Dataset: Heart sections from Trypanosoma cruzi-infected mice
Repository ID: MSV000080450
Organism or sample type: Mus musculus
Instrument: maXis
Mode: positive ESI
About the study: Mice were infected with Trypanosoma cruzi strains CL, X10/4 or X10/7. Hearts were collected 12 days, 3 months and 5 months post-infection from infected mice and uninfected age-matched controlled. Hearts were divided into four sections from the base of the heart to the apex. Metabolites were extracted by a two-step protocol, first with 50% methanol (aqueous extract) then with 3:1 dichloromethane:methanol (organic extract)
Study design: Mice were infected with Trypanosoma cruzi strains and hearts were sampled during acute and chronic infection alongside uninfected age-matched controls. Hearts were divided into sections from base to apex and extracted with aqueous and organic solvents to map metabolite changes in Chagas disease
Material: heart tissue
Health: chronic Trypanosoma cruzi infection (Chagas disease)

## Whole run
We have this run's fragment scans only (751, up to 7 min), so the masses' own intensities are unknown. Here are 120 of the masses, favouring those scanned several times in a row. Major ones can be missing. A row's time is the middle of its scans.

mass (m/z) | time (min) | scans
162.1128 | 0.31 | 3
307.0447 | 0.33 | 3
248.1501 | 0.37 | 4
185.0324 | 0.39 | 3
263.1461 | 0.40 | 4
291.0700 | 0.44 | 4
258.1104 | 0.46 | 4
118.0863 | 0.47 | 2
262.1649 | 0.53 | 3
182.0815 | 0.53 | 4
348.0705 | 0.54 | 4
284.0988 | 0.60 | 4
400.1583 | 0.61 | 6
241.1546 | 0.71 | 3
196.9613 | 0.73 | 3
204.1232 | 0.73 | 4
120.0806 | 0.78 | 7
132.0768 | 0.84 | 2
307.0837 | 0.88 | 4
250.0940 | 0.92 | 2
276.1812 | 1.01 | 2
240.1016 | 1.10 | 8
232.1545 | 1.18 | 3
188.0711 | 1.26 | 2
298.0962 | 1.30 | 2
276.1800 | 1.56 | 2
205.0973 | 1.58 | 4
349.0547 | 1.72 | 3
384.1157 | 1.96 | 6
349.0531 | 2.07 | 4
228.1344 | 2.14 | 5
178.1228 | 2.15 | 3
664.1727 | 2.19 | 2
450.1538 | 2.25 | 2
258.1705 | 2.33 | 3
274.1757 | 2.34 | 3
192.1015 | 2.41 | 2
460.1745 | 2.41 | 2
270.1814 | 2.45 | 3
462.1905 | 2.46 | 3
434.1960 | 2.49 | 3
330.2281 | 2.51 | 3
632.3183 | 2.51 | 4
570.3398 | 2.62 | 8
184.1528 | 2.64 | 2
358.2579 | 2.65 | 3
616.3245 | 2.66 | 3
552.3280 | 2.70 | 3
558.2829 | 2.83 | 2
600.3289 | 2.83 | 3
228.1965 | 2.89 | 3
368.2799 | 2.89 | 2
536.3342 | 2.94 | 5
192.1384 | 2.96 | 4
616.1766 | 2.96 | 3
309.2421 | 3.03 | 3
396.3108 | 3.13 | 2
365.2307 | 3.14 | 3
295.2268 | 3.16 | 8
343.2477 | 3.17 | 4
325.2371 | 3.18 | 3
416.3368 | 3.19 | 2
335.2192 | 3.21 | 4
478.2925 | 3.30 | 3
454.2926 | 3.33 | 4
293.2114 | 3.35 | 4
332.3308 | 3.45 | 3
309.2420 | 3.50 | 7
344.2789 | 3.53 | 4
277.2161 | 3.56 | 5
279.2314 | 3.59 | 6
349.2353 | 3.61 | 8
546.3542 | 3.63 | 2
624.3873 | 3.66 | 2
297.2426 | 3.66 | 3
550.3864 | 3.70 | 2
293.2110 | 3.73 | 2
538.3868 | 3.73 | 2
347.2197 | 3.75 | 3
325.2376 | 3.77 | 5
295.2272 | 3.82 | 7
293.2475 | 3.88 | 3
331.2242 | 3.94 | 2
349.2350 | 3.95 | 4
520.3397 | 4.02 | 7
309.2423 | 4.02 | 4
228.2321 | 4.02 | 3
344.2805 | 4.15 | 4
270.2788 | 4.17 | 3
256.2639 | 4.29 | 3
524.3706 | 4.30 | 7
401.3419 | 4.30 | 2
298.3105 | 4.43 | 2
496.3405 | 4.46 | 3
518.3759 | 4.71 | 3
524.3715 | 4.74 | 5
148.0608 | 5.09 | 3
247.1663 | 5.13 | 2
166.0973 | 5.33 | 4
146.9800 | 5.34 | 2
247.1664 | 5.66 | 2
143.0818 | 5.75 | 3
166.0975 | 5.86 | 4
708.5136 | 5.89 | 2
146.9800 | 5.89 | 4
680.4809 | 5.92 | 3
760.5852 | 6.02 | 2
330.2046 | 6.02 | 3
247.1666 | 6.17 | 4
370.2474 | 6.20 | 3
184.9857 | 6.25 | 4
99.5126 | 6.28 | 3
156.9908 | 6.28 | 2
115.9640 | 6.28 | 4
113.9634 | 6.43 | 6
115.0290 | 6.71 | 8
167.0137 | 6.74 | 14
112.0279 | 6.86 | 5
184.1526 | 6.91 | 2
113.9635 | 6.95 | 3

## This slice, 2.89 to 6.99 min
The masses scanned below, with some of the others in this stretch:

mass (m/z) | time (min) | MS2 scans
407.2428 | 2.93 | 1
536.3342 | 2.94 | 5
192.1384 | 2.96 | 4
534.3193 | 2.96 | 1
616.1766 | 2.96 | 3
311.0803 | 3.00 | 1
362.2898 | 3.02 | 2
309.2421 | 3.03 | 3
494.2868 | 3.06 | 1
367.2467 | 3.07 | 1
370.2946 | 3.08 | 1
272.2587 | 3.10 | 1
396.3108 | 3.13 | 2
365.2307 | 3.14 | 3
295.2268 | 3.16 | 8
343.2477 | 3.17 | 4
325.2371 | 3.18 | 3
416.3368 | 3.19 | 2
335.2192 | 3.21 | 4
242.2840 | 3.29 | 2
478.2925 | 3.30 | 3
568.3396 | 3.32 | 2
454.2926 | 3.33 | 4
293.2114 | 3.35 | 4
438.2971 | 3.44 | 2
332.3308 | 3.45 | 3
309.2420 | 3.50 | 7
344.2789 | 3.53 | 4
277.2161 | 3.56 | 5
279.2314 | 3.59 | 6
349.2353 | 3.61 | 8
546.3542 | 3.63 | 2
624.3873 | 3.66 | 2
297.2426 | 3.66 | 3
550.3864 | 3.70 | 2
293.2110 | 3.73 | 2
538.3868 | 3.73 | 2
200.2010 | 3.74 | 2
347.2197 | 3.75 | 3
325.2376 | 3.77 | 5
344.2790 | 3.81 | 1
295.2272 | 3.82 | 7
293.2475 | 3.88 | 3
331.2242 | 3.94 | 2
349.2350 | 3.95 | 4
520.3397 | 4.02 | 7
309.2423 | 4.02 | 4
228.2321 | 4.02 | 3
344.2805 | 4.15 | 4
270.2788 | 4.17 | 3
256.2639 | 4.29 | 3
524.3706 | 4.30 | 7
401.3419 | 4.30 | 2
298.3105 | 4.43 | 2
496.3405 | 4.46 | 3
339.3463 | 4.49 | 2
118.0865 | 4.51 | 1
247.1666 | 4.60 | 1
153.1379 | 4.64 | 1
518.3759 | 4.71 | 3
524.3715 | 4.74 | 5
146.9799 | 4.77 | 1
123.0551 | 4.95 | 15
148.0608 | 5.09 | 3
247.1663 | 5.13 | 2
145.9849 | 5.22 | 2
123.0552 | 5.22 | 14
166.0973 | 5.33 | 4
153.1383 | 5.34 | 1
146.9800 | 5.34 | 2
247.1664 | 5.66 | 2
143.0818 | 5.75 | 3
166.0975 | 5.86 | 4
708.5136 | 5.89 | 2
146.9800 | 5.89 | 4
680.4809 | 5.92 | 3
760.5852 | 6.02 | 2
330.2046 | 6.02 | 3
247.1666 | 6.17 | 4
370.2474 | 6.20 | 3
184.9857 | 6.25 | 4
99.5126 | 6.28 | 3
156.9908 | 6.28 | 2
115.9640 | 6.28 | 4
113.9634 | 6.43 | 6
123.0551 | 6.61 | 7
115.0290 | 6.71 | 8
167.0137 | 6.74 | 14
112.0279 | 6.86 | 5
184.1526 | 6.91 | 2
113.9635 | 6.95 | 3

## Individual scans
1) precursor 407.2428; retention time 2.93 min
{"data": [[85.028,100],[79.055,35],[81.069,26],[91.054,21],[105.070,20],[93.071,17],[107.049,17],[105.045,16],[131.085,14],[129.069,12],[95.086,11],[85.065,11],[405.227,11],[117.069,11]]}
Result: Likely formula C23H34O6 ([M+H]+, ion C23H35O6+).

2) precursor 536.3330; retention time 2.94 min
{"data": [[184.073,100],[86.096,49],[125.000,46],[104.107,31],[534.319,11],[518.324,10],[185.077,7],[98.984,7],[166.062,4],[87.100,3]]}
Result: Likely formula C26H50NO8P ([M+H]+, ion C26H51NO8P+). Class: Glycerophospholipids.

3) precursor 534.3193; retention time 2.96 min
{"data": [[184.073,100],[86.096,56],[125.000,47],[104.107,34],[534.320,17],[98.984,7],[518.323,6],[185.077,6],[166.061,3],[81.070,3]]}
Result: Probably PC 18:2, C26H48NO8P, as [M+H]+.

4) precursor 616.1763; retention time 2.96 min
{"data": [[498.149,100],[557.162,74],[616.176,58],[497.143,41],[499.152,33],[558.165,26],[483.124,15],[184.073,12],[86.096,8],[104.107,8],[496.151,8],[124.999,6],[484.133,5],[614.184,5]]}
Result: Low-mass fragments fit 104.107 C5H14NO+, 86.096 C5H12N+.

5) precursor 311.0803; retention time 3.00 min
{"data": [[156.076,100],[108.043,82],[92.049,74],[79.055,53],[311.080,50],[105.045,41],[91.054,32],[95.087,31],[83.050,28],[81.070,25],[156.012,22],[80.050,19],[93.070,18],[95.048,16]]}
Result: Likely Sulfadimethoxine, COc1cc(NS(=O)(=O)c2ccc(N)cc2)nc(OC)n1 (C12H14N4O4S, [M+H]+). Class: Benzene and substituted derivatives.
Structure candidates for C12H14N4O4S [M+H]+, most likely first:
Sulfadimethoxine, COc1cc(NS(=O)(=O)c2ccc(N)cc2)nc(OC)n1, p=82%
sulphamoprine, COc1cc(OC)nc(NS(=O)(=O)c2ccc(N)cc2)n1, p=9%
not listed, p=9%

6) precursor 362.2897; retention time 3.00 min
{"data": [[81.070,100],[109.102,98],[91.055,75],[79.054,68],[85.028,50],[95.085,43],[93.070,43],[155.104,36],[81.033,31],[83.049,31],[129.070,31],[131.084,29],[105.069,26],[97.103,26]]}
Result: Probably FA 18:1;O3 methyl ester, C19H36O5, as [M+NH4]+.

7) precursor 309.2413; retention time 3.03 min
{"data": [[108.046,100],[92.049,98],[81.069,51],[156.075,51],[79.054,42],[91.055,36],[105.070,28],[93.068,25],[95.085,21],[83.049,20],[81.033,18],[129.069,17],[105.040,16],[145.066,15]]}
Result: The ion is C19H33O3+. Much of the strong signal is not assigned to this ion.

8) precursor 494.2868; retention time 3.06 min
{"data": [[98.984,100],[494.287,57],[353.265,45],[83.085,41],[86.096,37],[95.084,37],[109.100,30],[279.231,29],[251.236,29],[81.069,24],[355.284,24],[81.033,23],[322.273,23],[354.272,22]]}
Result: Precursor loses C2H8NO4P to 353.265. Assigned ions: 279.231 C18H31O2+, 109.100 C8H13+, 98.984 H4O4P+, 95.084 C7H11+, 86.096 C5H12N+, 83.085 C6H11+. Ion formula probably C23H45NO8P+.

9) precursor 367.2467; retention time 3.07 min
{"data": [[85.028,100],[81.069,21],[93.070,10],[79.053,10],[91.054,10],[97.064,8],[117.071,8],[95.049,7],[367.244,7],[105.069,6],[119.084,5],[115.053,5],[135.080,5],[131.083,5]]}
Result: Elutes with scan 6, and the two masses fit one molecule, C19H36O5, as [M+NH4]+ there and [M+Na]+ here. Going by this scan only: Ion formula probably C21H35O5+. This scan alone may not settle the call.

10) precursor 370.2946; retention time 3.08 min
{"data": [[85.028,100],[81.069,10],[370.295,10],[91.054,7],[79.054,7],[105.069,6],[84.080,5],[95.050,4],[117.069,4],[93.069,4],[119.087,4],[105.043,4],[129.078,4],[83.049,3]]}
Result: Probably CAR 14:1, C21H40NO4, as [M]+.

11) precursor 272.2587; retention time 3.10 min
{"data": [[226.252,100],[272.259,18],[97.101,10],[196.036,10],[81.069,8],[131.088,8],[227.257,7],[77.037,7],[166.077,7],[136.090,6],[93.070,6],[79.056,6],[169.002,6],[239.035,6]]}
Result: Precursor loses CH2O2 to 226.252. Likely formula C16H33NO2 ([M+H]+, ion C16H34NO2+). Class: Carboxylic acids and derivatives.

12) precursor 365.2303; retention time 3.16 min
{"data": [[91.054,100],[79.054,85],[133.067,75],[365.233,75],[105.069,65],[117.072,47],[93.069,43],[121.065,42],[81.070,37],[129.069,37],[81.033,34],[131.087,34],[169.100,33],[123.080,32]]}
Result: Likely formula C21H32O5 ([M+H]+, ion C21H33O5+). This scan alone may not settle the call.

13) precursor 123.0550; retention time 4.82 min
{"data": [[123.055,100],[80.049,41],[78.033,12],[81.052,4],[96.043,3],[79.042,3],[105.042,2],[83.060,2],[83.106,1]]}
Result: Precursor loses HNCO to 80.049, CH3NO to 78.033. Fragment formulas: 80.049 C5H6N+, 78.033 C5H4N+. Likely Nicotinamide, NC(=O)c1cccnc1 (C6H6N2O, [M+H]+). Class: Pyridines and derivatives.
Structure candidates for C6H6N2O [M+H]+, most likely first:
Nicotinamide, NC(=O)c1cccnc1, p=90%
not listed, p=10%

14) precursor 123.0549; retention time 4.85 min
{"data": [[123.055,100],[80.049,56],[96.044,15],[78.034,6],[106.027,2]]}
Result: Precursor loses HCN to 96.044, HNCO to 80.049, CH3NO to 78.034. Likely Nicotinamide, NC(=O)c1cccnc1 (C6H6N2O, [M+H]+).
Structure candidates for C6H6N2O [M+H]+, most likely first:
Nicotinamide, NC(=O)c1cccnc1, p=90%
not listed, p=10%

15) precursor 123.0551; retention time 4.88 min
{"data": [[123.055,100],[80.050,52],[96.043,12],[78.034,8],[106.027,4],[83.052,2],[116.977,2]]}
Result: Precursor loses HCN to 96.043, HNCO to 80.050, CH3NO to 78.034. Peaks explained: 96.043 C5H6NO+, 80.050 C5H6N+, 78.034 C5H4N+. Likely Nicotinamide, NC(=O)c1cccnc1 (C6H6N2O, [M+H]+). Class: Pyridines and derivatives.
Structure candidates for C6H6N2O [M+H]+, most likely first:
Nicotinamide, NC(=O)c1cccnc1, p=89%
not listed, p=11%

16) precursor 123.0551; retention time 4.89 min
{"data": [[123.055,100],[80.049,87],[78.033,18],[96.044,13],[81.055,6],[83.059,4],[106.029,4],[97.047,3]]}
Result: Precursor loses HCN to 96.044, HNCO to 80.049, CH3NO to 78.033. Likely Nicotinamide, NC(=O)c1cccnc1 (C6H6N2O, [M+H]+). Class: Pyridines and derivatives.
Structure candidates for C6H6N2O [M+H]+, most likely first:
Nicotinamide, NC(=O)c1cccnc1, p=90%
not listed, p=10%

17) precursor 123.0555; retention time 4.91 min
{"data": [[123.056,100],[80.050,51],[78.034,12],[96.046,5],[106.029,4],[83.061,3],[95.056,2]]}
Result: Precursor loses HCN to 96.046, HNCO to 80.050, CH3NO to 78.034. Likely Nicotinamide, NC(=O)c1cccnc1 (C6H6N2O, [M+H]+). Class: Pyridines and derivatives.
Structure candidates for C6H6N2O [M+H]+, most likely first:
Nicotinamide, NC(=O)c1cccnc1, p=89%
not listed, p=11%

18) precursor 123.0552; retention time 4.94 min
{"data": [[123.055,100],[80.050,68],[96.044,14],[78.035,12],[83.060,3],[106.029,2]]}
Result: Precursor loses HCN to 96.044, HNCO to 80.050, CH3NO to 78.035. Likely Nicotinamide, NC(=O)c1cccnc1 (C6H6N2O, [M+H]+). Class: Pyridines and derivatives.
Structure candidates for C6H6N2O [M+H]+, most likely first:
Nicotinamide, NC(=O)c1cccnc1, p=90%
not listed, p=10%

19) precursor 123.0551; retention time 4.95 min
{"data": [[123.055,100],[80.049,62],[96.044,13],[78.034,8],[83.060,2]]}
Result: Precursor loses HCN to 96.044, HNCO to 80.049, CH3NO to 78.034. Likely Nicotinamide, NC(=O)c1cccnc1 (C6H6N2O, [M+H]+). Class: Pyridines and derivatives.
Structure candidates for C6H6N2O [M+H]+, most likely first:
Nicotinamide, NC(=O)c1cccnc1, p=89%
not listed, p=11%

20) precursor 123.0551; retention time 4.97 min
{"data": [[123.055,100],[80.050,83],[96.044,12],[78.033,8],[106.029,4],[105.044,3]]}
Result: Precursor loses HCN to 96.044, HNCO to 80.050, CH3NO to 78.033. Fragments: 106.029 C6H4NO+, 96.044 C5H6NO+, 80.050 C5H6N+, 78.033 C5H4N+. Likely Nicotinamide, NC(=O)c1cccnc1 (C6H6N2O, [M+H]+). Class: Pyridines and derivatives.
Structure candidates for C6H6N2O [M+H]+, most likely first:
Nicotinamide, NC(=O)c1cccnc1, p=90%
not listed, p=10%

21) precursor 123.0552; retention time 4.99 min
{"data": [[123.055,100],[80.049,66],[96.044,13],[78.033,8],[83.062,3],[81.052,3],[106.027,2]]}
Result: Precursor loses HCN to 96.044, HNCO to 80.049, CH3NO to 78.033. Likely Nicotinamide, NC(=O)c1cccnc1 (C6H6N2O, [M+H]+).
Structure candidates for C6H6N2O [M+H]+, most likely first:
Nicotinamide, NC(=O)c1cccnc1, p=90%
not listed, p=10%

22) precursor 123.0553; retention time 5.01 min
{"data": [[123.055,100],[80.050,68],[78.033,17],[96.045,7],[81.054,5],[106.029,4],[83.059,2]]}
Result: Precursor loses HNCO to 80.050, CH3NO to 78.033. Likely Nicotinamide, NC(=O)c1cccnc1 (C6H6N2O, [M+H]+). Class: Pyridines and derivatives.
Structure candidates for C6H6N2O [M+H]+, most likely first:
Nicotinamide, NC(=O)c1cccnc1, p=90%
not listed, p=10%

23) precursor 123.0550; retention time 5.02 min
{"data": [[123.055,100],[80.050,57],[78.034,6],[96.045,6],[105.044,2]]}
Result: Precursor loses HCN to 96.045, HNCO to 80.050, CH3NO to 78.034. Likely Nicotinamide, NC(=O)c1cccnc1 (C6H6N2O, [M+H]+). Class: Pyridines and derivatives.
Structure candidates for C6H6N2O [M+H]+, most likely first:
Nicotinamide, NC(=O)c1cccnc1, p=89%
not listed, p=11%

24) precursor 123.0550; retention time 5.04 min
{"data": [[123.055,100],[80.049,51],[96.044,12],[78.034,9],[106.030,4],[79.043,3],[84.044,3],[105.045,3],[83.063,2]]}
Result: Precursor loses HCN to 96.044, HNCO to 80.049, CH3NO to 78.034. Likely Nicotinamide, NC(=O)c1cccnc1 (C6H6N2O, [M+H]+).
Structure candidates for C6H6N2O [M+H]+, most likely first:
Nicotinamide, NC(=O)c1cccnc1, p=90%
not listed, p=10%

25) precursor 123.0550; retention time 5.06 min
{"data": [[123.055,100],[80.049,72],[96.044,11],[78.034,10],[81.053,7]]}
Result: Precursor loses HCN to 96.044, HNCO to 80.049, CH3NO to 78.034. Fragment formulas: 96.044 C5H6NO+, 80.049 C5H6N+, 78.034 C5H4N+. Likely Nicotinamide, NC(=O)c1cccnc1 (C6H6N2O, [M+H]+). Class: Pyridines and derivatives.
Structure candidates for C6H6N2O [M+H]+, most likely first:
Nicotinamide, NC(=O)c1cccnc1, p=90%
not listed, p=10%

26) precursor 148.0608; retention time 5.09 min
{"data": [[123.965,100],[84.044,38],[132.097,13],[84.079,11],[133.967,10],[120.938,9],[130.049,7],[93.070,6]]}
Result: Precursor loses CH2O2 + H2O to 84.044. The ion is C5H10NO4+. Much of the strong signal is not assigned to this ion.

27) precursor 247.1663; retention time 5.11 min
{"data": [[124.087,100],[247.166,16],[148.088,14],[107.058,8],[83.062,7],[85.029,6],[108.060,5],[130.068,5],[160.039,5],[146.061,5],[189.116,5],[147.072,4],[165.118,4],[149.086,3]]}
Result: The ion is C12H19N6+. This scan alone may not settle the call.

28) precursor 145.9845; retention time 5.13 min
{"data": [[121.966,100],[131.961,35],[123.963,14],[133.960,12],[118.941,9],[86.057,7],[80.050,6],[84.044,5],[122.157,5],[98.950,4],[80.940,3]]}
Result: Reads as inorganic or metal-containing ion.

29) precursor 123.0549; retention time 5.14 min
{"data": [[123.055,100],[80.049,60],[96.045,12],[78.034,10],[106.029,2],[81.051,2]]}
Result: Precursor loses HCN to 96.045, HNCO to 80.049, CH3NO to 78.034. Likely Nicotinamide, NC(=O)c1cccnc1 (C6H6N2O, [M+H]+). Class: Pyridines and derivatives.
Structure candidates for C6H6N2O [M+H]+, most likely first:
Nicotinamide, NC(=O)c1cccnc1, p=78%
not listed, p=22%

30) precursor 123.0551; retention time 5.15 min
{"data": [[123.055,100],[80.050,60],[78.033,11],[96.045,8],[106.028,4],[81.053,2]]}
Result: Precursor loses HCN to 96.045, HNCO to 80.050, CH3NO to 78.033. Likely Nicotinamide, NC(=O)c1cccnc1 (C6H6N2O, [M+H]+). Class: Pyridines and derivatives.
Structure candidates for C6H6N2O [M+H]+, most likely first:
Nicotinamide, NC(=O)c1cccnc1, p=90%
not listed, p=10%

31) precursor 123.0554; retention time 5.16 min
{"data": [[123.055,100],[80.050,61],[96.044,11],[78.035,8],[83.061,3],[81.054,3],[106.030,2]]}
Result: Precursor loses HCN to 96.044, HNCO to 80.050, CH3NO to 78.035. Fragment formulas: 96.044 C5H6NO+, 80.050 C5H6N+, 78.035 C5H4N+. Likely Nicotinamide, NC(=O)c1cccnc1 (C6H6N2O, [M+H]+).
Structure candidates for C6H6N2O [M+H]+, most likely first:
Nicotinamide, NC(=O)c1cccnc1, p=90%
not listed, p=10%

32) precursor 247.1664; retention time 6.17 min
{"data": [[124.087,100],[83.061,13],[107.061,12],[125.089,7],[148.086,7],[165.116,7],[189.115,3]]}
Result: Ion formula probably C12H19N6+.

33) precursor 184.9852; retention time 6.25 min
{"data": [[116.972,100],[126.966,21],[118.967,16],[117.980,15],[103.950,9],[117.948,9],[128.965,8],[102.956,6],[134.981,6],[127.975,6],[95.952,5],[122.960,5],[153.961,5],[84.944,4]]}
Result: Reads as inorganic or metal-containing ion.

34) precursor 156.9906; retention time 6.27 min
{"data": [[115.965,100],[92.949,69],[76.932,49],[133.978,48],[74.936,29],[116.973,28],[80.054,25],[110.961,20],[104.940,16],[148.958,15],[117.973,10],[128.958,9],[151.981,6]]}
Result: Reads as inorganic or metal-containing ion. This scan alone may not settle the call.

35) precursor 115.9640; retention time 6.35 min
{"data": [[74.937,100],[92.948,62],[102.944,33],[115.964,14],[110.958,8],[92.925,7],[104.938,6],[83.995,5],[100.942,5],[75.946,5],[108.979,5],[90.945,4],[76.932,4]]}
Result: Reads as inorganic or metal-containing ion.

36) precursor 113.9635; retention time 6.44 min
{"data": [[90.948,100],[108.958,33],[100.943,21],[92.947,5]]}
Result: Reads as inorganic or metal-containing ion.

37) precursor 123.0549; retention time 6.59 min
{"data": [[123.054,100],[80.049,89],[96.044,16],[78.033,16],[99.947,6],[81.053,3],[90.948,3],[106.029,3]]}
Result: Precursor loses HCN to 96.044, HNCO to 80.049, CH3NO to 78.033. Likely Nicotinamide, NC(=O)c1cccnc1 (C6H6N2O, [M+H]+). Class: Pyridines and derivatives.
Structure candidates for C6H6N2O [M+H]+, most likely first:
Nicotinamide, NC(=O)c1cccnc1, p=89%
not listed, p=11%

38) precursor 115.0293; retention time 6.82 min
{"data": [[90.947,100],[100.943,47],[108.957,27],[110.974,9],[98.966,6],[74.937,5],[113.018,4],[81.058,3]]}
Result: Reads as inorganic or metal-containing ion.

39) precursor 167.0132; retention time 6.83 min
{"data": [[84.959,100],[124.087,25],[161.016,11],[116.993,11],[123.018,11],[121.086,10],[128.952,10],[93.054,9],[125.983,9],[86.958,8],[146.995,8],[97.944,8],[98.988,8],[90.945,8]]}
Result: Probably not a sample metabolite as such: calcium adduct ion, CaC5H7N2O2+. This scan alone may not settle the call.

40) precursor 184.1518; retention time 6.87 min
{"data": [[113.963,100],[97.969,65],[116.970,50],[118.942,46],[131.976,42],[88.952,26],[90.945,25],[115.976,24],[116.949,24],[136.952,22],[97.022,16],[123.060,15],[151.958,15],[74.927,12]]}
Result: Reads as inorganic or metal-containing ion. This scan alone may not settle the call.

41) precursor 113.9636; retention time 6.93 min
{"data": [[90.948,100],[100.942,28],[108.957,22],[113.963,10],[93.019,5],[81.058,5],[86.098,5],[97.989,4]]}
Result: Reads as inorganic or metal-containing ion.

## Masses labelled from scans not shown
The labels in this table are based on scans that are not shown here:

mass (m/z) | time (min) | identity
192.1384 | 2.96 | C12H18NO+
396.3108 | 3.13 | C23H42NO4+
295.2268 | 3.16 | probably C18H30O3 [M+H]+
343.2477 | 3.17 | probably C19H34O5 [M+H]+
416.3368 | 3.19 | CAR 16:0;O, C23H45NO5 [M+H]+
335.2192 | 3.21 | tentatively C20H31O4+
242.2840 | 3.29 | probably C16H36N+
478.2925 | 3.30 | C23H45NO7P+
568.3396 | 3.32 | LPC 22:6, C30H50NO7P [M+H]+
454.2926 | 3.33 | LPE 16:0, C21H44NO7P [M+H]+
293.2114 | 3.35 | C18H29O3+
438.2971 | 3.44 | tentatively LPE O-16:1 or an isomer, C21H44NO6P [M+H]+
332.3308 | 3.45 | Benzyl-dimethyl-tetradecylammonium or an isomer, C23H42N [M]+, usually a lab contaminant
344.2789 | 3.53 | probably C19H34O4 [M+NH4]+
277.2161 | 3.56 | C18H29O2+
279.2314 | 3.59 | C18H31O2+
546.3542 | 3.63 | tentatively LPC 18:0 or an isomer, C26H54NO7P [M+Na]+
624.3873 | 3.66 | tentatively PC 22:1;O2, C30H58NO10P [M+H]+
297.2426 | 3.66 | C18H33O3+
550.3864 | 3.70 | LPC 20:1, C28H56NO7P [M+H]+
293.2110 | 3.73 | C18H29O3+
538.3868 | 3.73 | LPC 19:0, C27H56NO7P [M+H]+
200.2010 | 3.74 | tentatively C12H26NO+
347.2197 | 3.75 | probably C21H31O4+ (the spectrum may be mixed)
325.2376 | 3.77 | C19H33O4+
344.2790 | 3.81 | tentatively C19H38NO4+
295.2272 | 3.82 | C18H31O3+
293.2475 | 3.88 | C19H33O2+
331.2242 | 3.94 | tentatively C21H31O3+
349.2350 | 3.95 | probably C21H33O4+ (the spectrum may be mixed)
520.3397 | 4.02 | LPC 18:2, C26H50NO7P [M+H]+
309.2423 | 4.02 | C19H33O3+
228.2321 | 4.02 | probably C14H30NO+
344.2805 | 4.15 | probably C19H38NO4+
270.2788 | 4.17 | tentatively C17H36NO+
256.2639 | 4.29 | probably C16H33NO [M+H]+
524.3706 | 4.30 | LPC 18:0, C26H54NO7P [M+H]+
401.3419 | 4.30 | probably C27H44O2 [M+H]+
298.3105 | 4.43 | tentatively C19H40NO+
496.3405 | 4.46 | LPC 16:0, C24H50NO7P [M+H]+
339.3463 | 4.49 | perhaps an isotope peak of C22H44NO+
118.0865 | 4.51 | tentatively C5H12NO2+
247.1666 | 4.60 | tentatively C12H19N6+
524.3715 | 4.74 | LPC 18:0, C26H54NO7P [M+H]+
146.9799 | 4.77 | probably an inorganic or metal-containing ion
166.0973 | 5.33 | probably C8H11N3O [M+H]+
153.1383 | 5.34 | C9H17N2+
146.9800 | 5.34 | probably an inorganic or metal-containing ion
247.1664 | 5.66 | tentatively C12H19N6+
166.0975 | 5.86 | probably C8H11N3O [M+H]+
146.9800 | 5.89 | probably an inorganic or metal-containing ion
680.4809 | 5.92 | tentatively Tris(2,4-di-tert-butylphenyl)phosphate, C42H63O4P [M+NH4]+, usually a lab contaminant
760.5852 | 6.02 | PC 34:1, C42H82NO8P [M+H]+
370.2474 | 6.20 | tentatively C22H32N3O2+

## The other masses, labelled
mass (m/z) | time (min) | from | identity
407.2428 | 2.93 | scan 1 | probably C23H34O6 [M+H]+
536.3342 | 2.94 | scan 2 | probably C26H50NO8P [M+H]+
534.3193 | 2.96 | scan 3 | likely PC 18:2, C26H48NO8P [M+H]+
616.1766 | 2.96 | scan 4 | unassigned
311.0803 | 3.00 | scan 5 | likely Sulfadimethoxine, C12H14N4O4S [M+H]+, often an added standard
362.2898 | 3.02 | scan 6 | likely FA 18:1;O3 methyl ester, C19H36O5 [M+NH4]+
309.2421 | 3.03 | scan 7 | probably C19H33O3+ (the spectrum may be mixed)
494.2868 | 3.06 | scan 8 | tentatively C23H45NO8P+
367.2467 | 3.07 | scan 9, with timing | tentatively C21H35O5+, though it may just be [M+Na]+ of the molecule that gives 362.2898 (likely FA 18:1;O3 methyl ester)
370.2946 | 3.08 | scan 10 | likely CAR 14:1, C21H40NO4 [M]+
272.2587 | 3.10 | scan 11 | probably C16H33NO2 [M+H]+
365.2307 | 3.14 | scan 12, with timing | probably C21H32O5 [M+H]+, though it may just be [M+Na]+ of the molecule that gives 343.2477 (C19H34O5)
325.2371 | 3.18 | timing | probably [M+H-H2O]+ of the molecule that gives 343.2477 (C19H34O5)
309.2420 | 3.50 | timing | probably [M+H-H2O]+ of the molecule that gives 344.2789 (C19H34O4)
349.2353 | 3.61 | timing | probably [M+Na]+ of the molecule that gives 344.2789 (C19H34O4)
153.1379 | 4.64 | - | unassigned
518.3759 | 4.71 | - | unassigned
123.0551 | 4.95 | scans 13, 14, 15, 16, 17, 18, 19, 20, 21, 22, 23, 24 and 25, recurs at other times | likely Nicotinamide, C6H6N2O [M+H]+ (perhaps background, or a peak's tail)
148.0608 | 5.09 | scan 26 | probably C5H10NO4+ (the spectrum may be mixed)
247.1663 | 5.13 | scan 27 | probably C12H19N6+
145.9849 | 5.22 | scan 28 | probably an inorganic or metal-containing ion
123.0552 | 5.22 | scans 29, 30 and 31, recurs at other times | likely Nicotinamide, C6H6N2O [M+H]+ (perhaps background, or a peak's tail)
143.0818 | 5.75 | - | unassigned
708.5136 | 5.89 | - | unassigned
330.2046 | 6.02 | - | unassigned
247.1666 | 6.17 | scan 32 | tentatively C12H19N6+
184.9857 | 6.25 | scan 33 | probably an inorganic or metal-containing ion
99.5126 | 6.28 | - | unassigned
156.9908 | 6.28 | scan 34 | probably an inorganic or metal-containing ion
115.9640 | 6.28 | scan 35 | probably an inorganic or metal-containing ion
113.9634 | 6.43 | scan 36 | probably an inorganic or metal-containing ion
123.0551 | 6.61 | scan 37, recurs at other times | likely Nicotinamide, C6H6N2O [M+H]+ (perhaps background, or a peak's tail)
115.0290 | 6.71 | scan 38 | probably an inorganic or metal-containing ion
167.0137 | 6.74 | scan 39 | probably a calcium adduct ion
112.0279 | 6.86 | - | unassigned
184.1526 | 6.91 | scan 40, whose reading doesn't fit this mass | unassigned
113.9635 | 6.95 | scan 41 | probably an inorganic or metal-containing ion

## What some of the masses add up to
- At 3.17 min, 2 masses probably come from one molecule, C19H34O5: 343.2477 [M+H]+ and 325.2371 [M+H-H2O]+.
- At 3.53 min, 3 masses probably come from one molecule, C19H34O4: 344.2789 [M+NH4]+, 349.2353 [M+Na]+ and 309.2420 [M+H-H2O]+.